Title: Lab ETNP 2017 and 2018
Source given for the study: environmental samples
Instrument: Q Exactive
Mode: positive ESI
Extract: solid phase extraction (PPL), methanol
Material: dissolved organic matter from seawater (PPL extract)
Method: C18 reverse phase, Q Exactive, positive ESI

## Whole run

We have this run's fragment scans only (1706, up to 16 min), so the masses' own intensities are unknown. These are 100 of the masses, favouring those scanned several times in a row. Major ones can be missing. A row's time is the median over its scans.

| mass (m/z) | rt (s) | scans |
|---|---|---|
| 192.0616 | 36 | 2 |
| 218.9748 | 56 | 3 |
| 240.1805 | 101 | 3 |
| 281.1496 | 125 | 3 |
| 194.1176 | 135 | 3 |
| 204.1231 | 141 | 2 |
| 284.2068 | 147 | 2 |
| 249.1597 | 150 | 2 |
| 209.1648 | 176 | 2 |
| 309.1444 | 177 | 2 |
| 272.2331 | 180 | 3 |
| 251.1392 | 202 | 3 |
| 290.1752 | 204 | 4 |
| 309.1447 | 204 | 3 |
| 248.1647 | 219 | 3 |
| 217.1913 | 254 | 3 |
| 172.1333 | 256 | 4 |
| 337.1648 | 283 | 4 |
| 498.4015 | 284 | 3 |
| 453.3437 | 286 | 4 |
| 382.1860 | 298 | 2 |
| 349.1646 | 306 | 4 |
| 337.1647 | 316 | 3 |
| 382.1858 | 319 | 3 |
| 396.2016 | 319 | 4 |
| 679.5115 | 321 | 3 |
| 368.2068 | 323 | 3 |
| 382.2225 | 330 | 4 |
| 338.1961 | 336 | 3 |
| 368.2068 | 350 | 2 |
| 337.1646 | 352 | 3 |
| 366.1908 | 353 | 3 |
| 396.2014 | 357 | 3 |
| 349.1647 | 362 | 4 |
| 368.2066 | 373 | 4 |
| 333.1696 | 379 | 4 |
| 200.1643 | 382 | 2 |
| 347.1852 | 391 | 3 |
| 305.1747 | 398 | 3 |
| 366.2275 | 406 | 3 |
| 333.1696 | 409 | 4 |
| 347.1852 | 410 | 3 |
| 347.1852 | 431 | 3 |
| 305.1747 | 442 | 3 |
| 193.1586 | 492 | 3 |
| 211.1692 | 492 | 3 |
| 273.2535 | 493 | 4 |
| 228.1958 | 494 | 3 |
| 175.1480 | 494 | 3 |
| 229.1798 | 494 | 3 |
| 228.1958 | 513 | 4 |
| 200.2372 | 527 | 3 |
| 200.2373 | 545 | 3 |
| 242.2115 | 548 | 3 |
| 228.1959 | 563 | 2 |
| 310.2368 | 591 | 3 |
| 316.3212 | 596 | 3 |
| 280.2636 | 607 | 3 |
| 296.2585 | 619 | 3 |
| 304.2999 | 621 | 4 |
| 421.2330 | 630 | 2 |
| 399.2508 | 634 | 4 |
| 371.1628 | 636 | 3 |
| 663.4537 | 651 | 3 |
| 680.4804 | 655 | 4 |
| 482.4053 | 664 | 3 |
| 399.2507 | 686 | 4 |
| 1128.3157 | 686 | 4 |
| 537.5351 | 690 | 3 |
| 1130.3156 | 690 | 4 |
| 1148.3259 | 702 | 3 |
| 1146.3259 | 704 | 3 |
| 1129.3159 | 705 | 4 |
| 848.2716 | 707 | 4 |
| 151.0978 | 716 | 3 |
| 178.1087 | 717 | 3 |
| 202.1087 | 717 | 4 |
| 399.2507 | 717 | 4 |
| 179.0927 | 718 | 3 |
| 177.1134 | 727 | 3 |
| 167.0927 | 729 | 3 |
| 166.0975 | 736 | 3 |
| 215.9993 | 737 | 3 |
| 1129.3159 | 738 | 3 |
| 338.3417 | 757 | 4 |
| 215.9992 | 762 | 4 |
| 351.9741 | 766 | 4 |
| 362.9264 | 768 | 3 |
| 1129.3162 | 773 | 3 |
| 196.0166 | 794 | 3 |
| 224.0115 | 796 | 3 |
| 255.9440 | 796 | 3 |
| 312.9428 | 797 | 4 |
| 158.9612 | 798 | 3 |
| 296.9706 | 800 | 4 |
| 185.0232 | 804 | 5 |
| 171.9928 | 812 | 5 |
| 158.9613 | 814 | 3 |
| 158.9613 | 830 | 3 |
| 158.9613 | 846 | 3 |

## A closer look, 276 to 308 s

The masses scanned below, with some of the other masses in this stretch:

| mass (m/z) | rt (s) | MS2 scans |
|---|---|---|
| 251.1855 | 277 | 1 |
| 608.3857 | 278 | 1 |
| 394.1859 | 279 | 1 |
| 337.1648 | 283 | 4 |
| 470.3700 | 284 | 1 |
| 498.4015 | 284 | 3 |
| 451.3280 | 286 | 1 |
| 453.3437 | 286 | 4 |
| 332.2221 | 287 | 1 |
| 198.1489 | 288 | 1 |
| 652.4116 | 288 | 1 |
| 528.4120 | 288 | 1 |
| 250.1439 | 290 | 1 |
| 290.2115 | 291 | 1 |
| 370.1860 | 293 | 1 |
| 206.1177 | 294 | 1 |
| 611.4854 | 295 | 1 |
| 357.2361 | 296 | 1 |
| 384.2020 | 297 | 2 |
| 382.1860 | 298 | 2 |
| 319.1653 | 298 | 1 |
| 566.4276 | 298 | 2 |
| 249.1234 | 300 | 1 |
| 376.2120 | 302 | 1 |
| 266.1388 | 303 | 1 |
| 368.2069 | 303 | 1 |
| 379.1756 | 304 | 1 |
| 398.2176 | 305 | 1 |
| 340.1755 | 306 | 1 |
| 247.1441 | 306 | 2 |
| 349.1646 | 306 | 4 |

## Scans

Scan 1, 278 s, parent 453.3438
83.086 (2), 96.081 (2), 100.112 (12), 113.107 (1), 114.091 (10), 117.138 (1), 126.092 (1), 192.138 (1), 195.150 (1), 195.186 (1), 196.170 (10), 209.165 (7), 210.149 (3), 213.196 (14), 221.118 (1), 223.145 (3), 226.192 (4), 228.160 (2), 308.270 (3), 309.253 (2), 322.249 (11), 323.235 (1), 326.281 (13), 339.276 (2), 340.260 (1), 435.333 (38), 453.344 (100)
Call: Ion formula C24H45N4O4+; adduct and structure open.
Peaks: 453.344: C24H45N4O4+ (precursor); 435.333: C24H43N4O3+ (loss of H2O); 339.276: C18H35N4O2+; 326.281: C18H36N3O2+; 322.249: C18H32N3O2+; 309.253: C18H33N2O2+; 308.270: C18H34N3O+; 228.160: C12H22NO3+; 226.192: C12H24N3O+; 223.145: C12H19N2O2+; 213.196: C12H25N2O+; 210.149: C12H20NO2+; 209.165: C12H21N2O+; 196.170: C12H22NO+; 114.091: C6H12NO+; 100.112: C6H14N+; 96.081: C6H10N+

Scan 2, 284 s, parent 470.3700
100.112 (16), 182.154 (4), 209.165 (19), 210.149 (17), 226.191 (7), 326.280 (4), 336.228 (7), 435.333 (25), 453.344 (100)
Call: Tentatively O=C1CCCCC(=O)NCCCCCCNC(=O)CCCCC(=O)NCCCCCCN1 (C24H44N4O4, [M+NH4]+). Likely class: Lactams.
Structure candidates for C24H44N4O4 [M+NH4]+, most likely first: O=C1CCCCC(=O)NCCCCCCNC(=O)CCCCC(=O)NCCCCCCN1: 0.68; none of these: 0.32
Peaks: 453.344: C24H45N4O4+ (loss of NH3); 435.333: C24H43N4O3+ (loss of H2O + NH3); 226.191: C12H24N3O+; 210.149: C12H20NO2+; 209.165: C12H21N2O+; 182.154: C11H20NO+; 100.112: C6H14N+

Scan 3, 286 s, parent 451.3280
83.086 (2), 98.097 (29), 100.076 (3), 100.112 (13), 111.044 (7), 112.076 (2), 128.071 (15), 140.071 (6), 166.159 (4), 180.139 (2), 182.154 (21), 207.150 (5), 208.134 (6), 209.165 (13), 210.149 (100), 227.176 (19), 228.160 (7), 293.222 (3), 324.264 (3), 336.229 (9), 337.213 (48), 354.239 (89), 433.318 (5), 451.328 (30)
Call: Ion formula C24H43N4O4+; adduct and structure open.
Peaks: 451.328: C24H43N4O4+ (precursor); 433.318: C24H41N4O3+ (loss of H2O); 354.239: C18H32N3O4+ (loss of C6H11N); 337.213: C18H29N2O4+; 336.229: C18H30N3O3+; 228.160: C12H22NO3+; 227.176: C12H23N2O2+; 210.149: C12H20NO2+; 209.165: C12H21N2O+; 208.134: C12H18NO2+; 207.150: C12H19N2O+; 182.154: C11H20NO+; 140.071: C7H10NO2+; 128.071: C6H10NO2+; 111.044: C6H7O2+; 100.112: C6H14N+; 98.097: C6H12N+

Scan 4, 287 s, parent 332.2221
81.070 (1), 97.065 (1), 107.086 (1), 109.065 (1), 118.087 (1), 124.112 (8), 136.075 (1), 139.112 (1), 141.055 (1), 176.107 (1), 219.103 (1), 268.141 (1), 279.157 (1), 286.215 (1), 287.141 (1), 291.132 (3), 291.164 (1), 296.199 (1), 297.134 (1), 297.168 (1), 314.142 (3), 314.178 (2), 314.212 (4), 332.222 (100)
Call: Ion formula C20H30NO3+; adduct and structure open.
Peaks: 332.222: C20H30NO3+ (precursor); 314.212: C20H28NO2+ (loss of H2O); 219.103: C13H15O3+; 176.107: C11H14NO+; 141.055: C7H9O3+; 139.112: C9H15O+; 136.075: C8H10NO+; 124.112: C8H14N+; 118.087: C5H12NO2+; 109.065: C7H9O+; 107.086: C8H11+; 97.065: C6H9O+; 81.070: C6H9+

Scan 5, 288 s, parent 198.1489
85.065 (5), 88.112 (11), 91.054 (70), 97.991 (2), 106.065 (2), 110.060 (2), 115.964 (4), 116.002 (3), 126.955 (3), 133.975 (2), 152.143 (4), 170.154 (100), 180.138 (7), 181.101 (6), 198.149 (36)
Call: Ion formula C11H20NO2+; adduct and structure open.
Peaks: 198.149: C11H20NO2+ (precursor); 180.138: C11H18NO+ (loss of H2O); 170.154: C10H20NO+ (loss of CO); 152.143: C10H18N+ (loss of CH2O2); 91.054: C7H7+; 88.112: C5H14N+; 85.065: C5H9O+

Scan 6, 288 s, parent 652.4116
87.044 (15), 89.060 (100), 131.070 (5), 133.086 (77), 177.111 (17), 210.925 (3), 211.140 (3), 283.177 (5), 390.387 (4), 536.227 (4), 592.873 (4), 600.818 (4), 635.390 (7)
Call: Tentative: HO-PEG14-OH (C28H58O15, [M+NH4]+), OCCOCCOCCOCCOCCOCCOCCOCCOCCOCCOCCOCCOCCOCCO, or a close isomer.
Peaks: 177.111: C8H17O4+; 133.086: C6H13O3+; 131.070: C6H11O3+; 89.060: C4H9O2+; 87.044: C4H7O2+

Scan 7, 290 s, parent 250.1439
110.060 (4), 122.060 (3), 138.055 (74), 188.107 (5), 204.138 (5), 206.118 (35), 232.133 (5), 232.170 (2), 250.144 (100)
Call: Ion formula C14H20NO3+; adduct and structure open.
Peaks: 250.144: C14H20NO3+ (precursor); 232.133: C14H18NO2+ (loss of H2O); 206.118: C12H16NO2+ (loss of C2H4O); 204.138: C13H18NO+ (loss of CH2O2); 188.107: C12H14NO+ (loss of C2H6O2); 138.055: C7H8NO2+; 110.060: C6H8NO+

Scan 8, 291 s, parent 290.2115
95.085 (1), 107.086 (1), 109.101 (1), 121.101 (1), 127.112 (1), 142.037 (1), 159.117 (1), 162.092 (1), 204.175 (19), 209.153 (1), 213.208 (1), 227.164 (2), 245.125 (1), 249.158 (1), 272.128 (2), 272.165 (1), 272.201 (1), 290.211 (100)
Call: Ion formula C18H28NO2+; adduct and structure open.
Peaks: 290.211: C18H28NO2+ (precursor); 272.201: C18H26NO+ (loss of H2O); 204.175: C14H22N+ (loss of C4H6O2); 127.112: C8H15O+; 109.101: C8H13+

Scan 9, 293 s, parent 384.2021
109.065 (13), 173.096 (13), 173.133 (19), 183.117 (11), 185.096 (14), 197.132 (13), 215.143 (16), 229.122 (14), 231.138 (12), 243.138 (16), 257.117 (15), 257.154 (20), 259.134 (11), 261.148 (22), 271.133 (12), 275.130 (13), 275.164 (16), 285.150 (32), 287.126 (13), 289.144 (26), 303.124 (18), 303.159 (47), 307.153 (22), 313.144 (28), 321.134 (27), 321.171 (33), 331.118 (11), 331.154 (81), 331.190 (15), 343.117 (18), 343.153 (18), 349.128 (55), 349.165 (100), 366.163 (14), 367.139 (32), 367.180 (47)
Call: Likely formula C19H26O7 ([M+NH4]+, ion C19H30NO7+).
Peaks: 349.165: C19H25O6+ (loss of H2O + NH3); 331.154: C19H23O5+ (loss of 2 H2O + NH3); 321.171: C18H25O5+ (loss of CH5NO2); 321.134: C17H21O6+; 313.144: C19H21O4+; 307.153: C17H23O5+ (loss of C2H7NO2); 303.159: C18H23O4+; 303.124: C17H19O5+; 289.144: C17H21O4+; 275.164: C17H23O3+; 271.133: C17H19O3+; 261.148: C16H21O3+; 259.134: C16H19O3+; 257.154: C17H21O2+; 257.117: C16H17O3+; 243.138: C16H19O2+; 231.138: C15H19O2+; 215.143: C15H19O+; 197.132: C15H17+; 185.096: C13H13O+; 183.117: C14H15+; 173.133: C13H17+; 173.096: C12H13O+; 109.065: C7H9O+

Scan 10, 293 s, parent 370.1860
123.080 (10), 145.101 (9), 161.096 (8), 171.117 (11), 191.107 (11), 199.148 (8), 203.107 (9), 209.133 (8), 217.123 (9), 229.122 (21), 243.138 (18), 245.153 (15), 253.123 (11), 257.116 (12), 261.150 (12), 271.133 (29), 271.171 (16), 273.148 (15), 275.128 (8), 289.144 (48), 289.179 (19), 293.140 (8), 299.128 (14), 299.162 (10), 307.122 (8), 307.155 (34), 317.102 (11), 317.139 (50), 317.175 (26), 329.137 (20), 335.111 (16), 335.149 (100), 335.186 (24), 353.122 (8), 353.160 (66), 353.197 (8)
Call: Likely formula C18H24O7 ([M+NH4]+, ion C18H28NO7+).
Peaks: 353.160: C18H25O7+ (loss of NH3); 335.149: C18H23O6+ (loss of H2O + NH3); 317.139: C18H21O5+ (loss of 2 H2O + NH3); 307.155: C17H23O5+ (loss of CH5NO2); 299.128: C18H19O4+; 289.144: C17H21O4+; 275.128: C16H19O4+; 273.148: C17H21O3+; 271.133: C17H19O3+; 261.150: C16H21O3+; 253.123: C17H17O2+; 245.153: C16H21O2+; 243.138: C16H19O2+; 229.122: C15H17O2+; 217.123: C14H17O2+; 209.133: C16H17+; 203.107: C13H15O2+; 199.148: C15H19+; 191.107: C12H15O2+; 171.117: C13H15+; 161.096: C11H13O+; 145.101: C11H13+; 123.080: C8H11O+

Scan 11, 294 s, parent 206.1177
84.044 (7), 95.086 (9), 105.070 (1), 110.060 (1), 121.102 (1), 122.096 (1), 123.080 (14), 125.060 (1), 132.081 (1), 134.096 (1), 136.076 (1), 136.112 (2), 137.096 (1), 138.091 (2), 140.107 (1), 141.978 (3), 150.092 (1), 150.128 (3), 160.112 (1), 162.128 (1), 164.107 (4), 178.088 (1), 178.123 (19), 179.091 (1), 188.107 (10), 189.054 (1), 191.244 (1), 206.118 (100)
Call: Ion formula C12H16NO2+; adduct and structure open.
Peaks: 206.118: C12H16NO2+ (precursor); 188.107: C12H14NO+ (loss of H2O); 178.123: C11H16NO+ (loss of CO); 164.107: C10H14NO+ (loss of C2H2O); 162.128: C11H16N+ (loss of CO2); 160.112: C11H14N+ (loss of CH2O2); 150.128: C10H16N+ (loss of C2O2); 150.092: C9H12NO+ (loss of C3H4O); 140.107: C8H14NO+ (loss of C4H2O); 138.091: C8H12NO+ (loss of C4H4O); 137.096: C9H13O+ (loss of C3H3NO); 136.112: C9H14N+ (loss of C3H2O2); 136.076: C8H10NO+ (loss of C4H6O); 132.081: C9H10N+ (loss of C3H6O2); 125.060: C7H9O2+ (loss of C5H7N); 123.080: C8H11O+ (loss of C4H5NO); 122.096: C8H12N+ (loss of C4H4O2); 121.102: C9H13+ (loss of C3H3NO2); 105.070: C8H9+; 95.086: C7H11+; 84.044: C4H6NO+

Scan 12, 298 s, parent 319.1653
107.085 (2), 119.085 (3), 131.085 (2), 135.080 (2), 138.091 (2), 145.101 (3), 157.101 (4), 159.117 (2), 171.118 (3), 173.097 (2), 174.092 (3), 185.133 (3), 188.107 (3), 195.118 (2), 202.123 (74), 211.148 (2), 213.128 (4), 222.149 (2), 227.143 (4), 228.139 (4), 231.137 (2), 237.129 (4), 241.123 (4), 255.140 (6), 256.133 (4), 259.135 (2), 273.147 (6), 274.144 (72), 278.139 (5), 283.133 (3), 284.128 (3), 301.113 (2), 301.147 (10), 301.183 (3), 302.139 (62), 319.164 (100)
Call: Best ion formula, uncertain: C17H23N2O4+.
Peaks: 319.164: C17H23N2O4+ (precursor); 302.139: C17H20NO4+ (loss of NH3); 284.128: C17H18NO3+ (loss of H2O + NH3); 278.139: C15H20NO4+ (loss of C2H3N); 274.144: C16H20NO3+ (loss of CH3NO); 256.133: C16H18NO2+ (loss of CH5NO2); 241.123: C16H17O2+ (loss of CH6N2O2); 228.139: C15H18NO+ (loss of C2H5NO3); 227.143: C16H19O+ (loss of CH4N2O3); 213.128: C15H17O+; 202.123: C13H16NO+; 188.107: C12H14NO+; 157.101: C12H13+

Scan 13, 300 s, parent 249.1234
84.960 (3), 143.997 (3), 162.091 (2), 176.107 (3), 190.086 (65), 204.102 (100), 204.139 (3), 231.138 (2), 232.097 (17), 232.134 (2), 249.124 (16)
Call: Likely formula C13H16N2O3 ([M+H]+, ion C13H17N2O3+).
Structure candidates for C13H16N2O3 [M+H]+, most likely first: 2-(5-methoxy-1,3-dimethyl-2-oxoindol-3-yl)acetamide, COc1ccc2c(c1)C(C)(CC(N)=O)C(=O)N2C: 0.30; none of these: 0.70
Peaks: 249.124: C13H17N2O3+ (precursor); 232.097: C13H14NO3+ (loss of NH3); 204.102: C12H14NO2+ (loss of CH3NO); 190.086: C11H12NO2+ (loss of C2H5NO)

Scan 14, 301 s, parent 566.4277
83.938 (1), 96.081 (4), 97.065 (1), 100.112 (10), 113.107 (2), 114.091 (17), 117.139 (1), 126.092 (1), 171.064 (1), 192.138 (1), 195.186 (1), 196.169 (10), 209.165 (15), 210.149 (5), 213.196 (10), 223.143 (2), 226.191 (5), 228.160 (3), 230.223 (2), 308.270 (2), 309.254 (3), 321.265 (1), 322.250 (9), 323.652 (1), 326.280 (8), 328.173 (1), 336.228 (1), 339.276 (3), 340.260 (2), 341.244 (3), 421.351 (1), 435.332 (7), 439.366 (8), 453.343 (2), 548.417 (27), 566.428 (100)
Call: Likely formula C30H55N5O5 ([M+H]+, ion C30H56N5O5+). Likely class: Lactams.
Peaks: 566.428: C30H56N5O5+ (precursor); 548.417: C30H54N5O4+ (loss of H2O); 453.343: C24H45N4O4+; 439.366: C24H47N4O3+; 435.332: C24H43N4O3+; 341.244: C18H33N2O4+; 340.260: C18H34N3O3+; 339.276: C18H35N4O2+; 326.280: C18H36N3O2+; 322.250: C18H32N3O2+; 321.265: C18H33N4O+; 309.254: C18H33N2O2+; 308.270: C18H34N3O+; 230.223: C12H28N3O+; 228.160: C12H22NO3+; 226.191: C12H24N3O+; 223.143: C12H19N2O2+; 213.196: C12H25N2O+; 210.149: C12H20NO2+; 209.165: C12H21N2O+; 196.169: C12H22NO+; 195.186: C12H23N2+; 126.092: C7H12NO+; 117.139: C6H17N2+; 114.091: C6H12NO+; 113.107: C6H13N2+; 100.112: C6H14N+; 96.081: C6H10N+

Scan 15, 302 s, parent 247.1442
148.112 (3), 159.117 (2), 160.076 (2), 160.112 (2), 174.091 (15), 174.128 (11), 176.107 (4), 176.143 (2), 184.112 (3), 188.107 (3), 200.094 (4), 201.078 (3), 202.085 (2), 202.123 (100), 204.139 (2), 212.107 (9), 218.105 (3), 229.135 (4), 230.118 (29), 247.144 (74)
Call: Ion formula C14H19N2O2+; adduct and structure open.
Peaks: 247.144: C14H19N2O2+ (precursor); 230.118: C14H16NO2+ (loss of NH3); 212.107: C14H14NO+ (loss of H2O + NH3); 202.123: C13H16NO+ (loss of CH3NO); 174.128: C12H16N+ (loss of C2H3NO2); 174.091: C11H12NO+ (loss of C3H7NO)

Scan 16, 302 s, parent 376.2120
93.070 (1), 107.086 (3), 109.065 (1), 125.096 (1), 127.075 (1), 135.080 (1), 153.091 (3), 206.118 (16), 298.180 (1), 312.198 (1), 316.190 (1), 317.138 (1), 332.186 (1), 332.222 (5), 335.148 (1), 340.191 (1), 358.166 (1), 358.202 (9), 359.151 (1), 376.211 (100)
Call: Ion formula C21H30NO5+; adduct and structure open.
Peaks: 376.211: C21H30NO5+ (precursor); 358.202: C21H28NO4+ (loss of H2O); 340.191: C21H26NO3+ (loss of 2 H2O); 332.222: C20H30NO3+ (loss of CO2); 317.138: C18H21O5+ (loss of C3H9N); 316.190: C19H26NO3+ (loss of C2H4O2); 298.180: C19H24NO2+ (loss of C2H6O3); 206.118: C12H16NO2+; 153.091: C9H13O2+; 125.096: C8H13O+; 109.065: C7H9O+; 107.086: C8H11+; 93.070: C7H9+

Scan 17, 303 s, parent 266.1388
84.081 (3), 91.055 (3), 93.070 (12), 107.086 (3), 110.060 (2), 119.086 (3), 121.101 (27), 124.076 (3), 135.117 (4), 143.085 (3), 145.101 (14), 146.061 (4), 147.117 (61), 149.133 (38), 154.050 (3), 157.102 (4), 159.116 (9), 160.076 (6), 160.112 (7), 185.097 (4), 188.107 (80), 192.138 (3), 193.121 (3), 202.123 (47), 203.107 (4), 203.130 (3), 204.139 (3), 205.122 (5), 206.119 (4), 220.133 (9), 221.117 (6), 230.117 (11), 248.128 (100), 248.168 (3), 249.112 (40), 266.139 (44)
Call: Ion formula C14H20NO4+; adduct and structure open.
Peaks: 266.139: C14H20NO4+ (precursor); 249.112: C14H17O4+ (loss of NH3); 248.128: C14H18NO3+ (loss of H2O); 230.117: C14H16NO2+ (loss of 2 H2O); 221.117: C13H17O3+ (loss of CH3NO); 220.133: C13H18NO2+ (loss of CH2O2); 205.122: C13H17O2+ (loss of CH3NO2); 203.107: C13H15O2+ (loss of CH5NO2); 202.123: C13H16NO+ (loss of CH2O2 + H2O); 188.107: C12H14NO+ (loss of C2H6O3); 160.112: C11H14N+; 160.076: C10H10NO+; 159.116: C12H15+; 157.102: C12H13+; 149.133: C11H17+; 147.117: C11H15+; 145.101: C11H13+; 121.101: C9H13+; 93.070: C7H9+

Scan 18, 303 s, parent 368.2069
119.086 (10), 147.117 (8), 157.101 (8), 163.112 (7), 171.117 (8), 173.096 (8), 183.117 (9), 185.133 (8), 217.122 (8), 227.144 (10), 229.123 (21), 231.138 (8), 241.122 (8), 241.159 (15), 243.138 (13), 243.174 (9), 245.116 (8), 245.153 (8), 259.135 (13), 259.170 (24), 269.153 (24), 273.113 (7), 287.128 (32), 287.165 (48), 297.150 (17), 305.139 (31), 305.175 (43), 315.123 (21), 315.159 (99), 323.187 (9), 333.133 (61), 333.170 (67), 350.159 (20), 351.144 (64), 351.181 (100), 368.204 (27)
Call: Likely formula C19H26O6 ([M+NH4]+, ion C19H30NO6+).
Peaks: 368.204: C19H30NO6+ (precursor); 351.181: C19H27O6+ (loss of NH3); 333.170: C19H25O5+ (loss of H2O + NH3); 315.159: C19H23O4+ (loss of 2 H2O + NH3); 305.175: C18H25O4+ (loss of CH5NO2); 305.139: C17H21O5+; 287.165: C18H23O3+; 287.128: C17H19O4+; 269.153: C18H21O2+; 259.170: C17H23O2+; 243.174: C17H23O+; 243.138: C16H19O2+; 241.159: C17H21O+; 241.122: C16H17O2+; 231.138: C15H19O2+; 227.144: C16H19O+; 217.122: C14H17O2+; 185.133: C14H17+; 183.117: C14H15+; 173.096: C12H13O+; 171.117: C13H15+; 163.112: C11H15O+; 157.101: C12H13+; 147.117: C11H15+; 119.086: C9H11+

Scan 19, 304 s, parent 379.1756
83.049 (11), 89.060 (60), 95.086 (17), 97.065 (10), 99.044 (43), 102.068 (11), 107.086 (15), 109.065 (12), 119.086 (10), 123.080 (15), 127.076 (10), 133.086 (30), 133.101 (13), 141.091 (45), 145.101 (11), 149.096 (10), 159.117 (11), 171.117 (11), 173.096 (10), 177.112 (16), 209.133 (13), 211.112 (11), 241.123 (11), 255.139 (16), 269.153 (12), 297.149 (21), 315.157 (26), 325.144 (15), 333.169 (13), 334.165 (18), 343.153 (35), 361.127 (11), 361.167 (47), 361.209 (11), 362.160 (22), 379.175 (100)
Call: Likely formula C20H26O7 ([M+H]+, ion C20H27O7+).
Peaks: 379.175: C20H27O7+ (precursor); 343.153: C20H23O5+ (loss of 2 H2O); 325.144: C20H21O4+ (loss of 3 H2O); 297.149: C19H21O3+; 269.153: C18H21O2+; 255.139: C17H19O2+; 241.123: C16H17O2+; 211.112: C15H15O+; 209.133: C16H17+; 177.112: C8H17O4+; 173.096: C12H13O+; 171.117: C13H15+; 159.117: C12H15+; 149.096: C10H13O+; 145.101: C11H13+; 141.091: C8H13O2+; 133.101: C10H13+; 133.086: C6H13O3+; 127.076: C7H11O2+; 123.080: C8H11O+; 119.086: C9H11+; 109.065: C7H9O+; 107.086: C8H11+; 99.044: C5H7O2+; 97.065: C6H9O+; 95.086: C7H11+; 89.060: C4H9O2+; 83.049: C5H7O+

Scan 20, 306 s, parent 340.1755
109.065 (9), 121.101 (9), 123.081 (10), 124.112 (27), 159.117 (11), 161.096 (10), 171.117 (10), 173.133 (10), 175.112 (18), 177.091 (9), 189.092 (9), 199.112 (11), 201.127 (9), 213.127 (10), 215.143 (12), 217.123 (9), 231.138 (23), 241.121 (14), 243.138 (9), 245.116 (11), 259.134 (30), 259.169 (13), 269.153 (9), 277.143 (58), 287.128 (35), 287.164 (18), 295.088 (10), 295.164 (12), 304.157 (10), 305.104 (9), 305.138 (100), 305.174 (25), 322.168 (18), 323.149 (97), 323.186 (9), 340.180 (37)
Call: Ion formula C17H26NO6+; adduct and structure open.
Peaks: 323.149: C17H23O6+ (loss of NH3); 305.138: C17H21O5+ (loss of H2O + NH3); 287.128: C17H19O4+ (loss of 2 H2O + NH3); 277.143: C16H21O4+ (loss of CH5NO2); 259.134: C16H19O3+; 243.138: C16H19O2+; 231.138: C15H19O2+; 217.123: C14H17O2+; 215.143: C15H19O+; 213.127: C15H17O+; 201.127: C14H17O+; 199.112: C14H15O+; 189.092: C12H13O2+; 177.091: C11H13O2+; 175.112: C12H15O+; 173.133: C13H17+; 171.117: C13H15+; 161.096: C11H13O+; 159.117: C12H15+; 123.081: C8H11O+; 121.101: C9H13+; 109.065: C7H9O+

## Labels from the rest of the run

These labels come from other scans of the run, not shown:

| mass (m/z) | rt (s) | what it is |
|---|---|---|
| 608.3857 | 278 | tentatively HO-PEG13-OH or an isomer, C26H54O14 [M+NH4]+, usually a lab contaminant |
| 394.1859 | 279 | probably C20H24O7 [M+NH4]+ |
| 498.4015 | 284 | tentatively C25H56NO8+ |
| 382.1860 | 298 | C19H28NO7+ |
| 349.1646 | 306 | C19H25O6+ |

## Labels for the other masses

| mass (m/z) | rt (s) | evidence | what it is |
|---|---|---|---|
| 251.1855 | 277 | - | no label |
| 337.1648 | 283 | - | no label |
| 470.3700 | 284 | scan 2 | tentatively O=C1CCCCC(=O)NCCCCCCNC(=O)CCCCC(=O)NCCCCCCN1, C24H44N4O4 [M+NH4]+, usually a lab contaminant |
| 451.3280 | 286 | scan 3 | C24H43N4O4+ |
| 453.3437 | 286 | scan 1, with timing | probably [M+H]+ of the molecule that gives 470.3700 (tentatively O=C1CCCCC(=O)NCCCCCCNC(=O)CCCCC(=O)NCCCCCCN1), usually a lab contaminant |
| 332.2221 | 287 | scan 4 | C20H30NO3+ |
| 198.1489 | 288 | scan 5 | C11H20NO2+ |
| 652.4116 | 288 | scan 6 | tentatively HO-PEG14-OH or an isomer, C28H58O15 [M+NH4]+, usually a lab contaminant |
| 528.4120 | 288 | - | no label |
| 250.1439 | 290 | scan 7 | C14H20NO3+ |
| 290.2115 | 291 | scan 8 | C18H28NO2+ |
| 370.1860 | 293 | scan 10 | probably C18H24O7 [M+NH4]+ |
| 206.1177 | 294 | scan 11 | C12H16NO2+ |
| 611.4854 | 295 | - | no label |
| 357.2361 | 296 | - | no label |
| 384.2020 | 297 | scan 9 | probably C19H26O7 [M+NH4]+ |
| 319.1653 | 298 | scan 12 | tentatively C17H23N2O4+ |
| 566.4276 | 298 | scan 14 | probably C30H55N5O5 [M+H]+ |
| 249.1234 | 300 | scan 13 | probably C13H16N2O3 [M+H]+ |
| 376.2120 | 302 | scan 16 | C21H30NO5+ |
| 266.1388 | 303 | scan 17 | C14H20NO4+ |
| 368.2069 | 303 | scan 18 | probably C19H26O6 [M+NH4]+ |
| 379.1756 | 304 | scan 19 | probably C20H26O7 [M+H]+ |
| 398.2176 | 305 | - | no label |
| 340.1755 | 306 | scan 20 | C17H26NO6+ |
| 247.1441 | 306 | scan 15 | C14H19N2O2+ |

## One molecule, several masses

- At 284 s, 2 masses probably come from one molecule, tentatively O=C1CCCCC(=O)NCCCCCCNC(=O)CCCCC(=O)NCCCCCCN1 (C24H44N4O4), usually a lab contaminant: 470.3700 [M+NH4]+ and 453.3437 [M+H]+.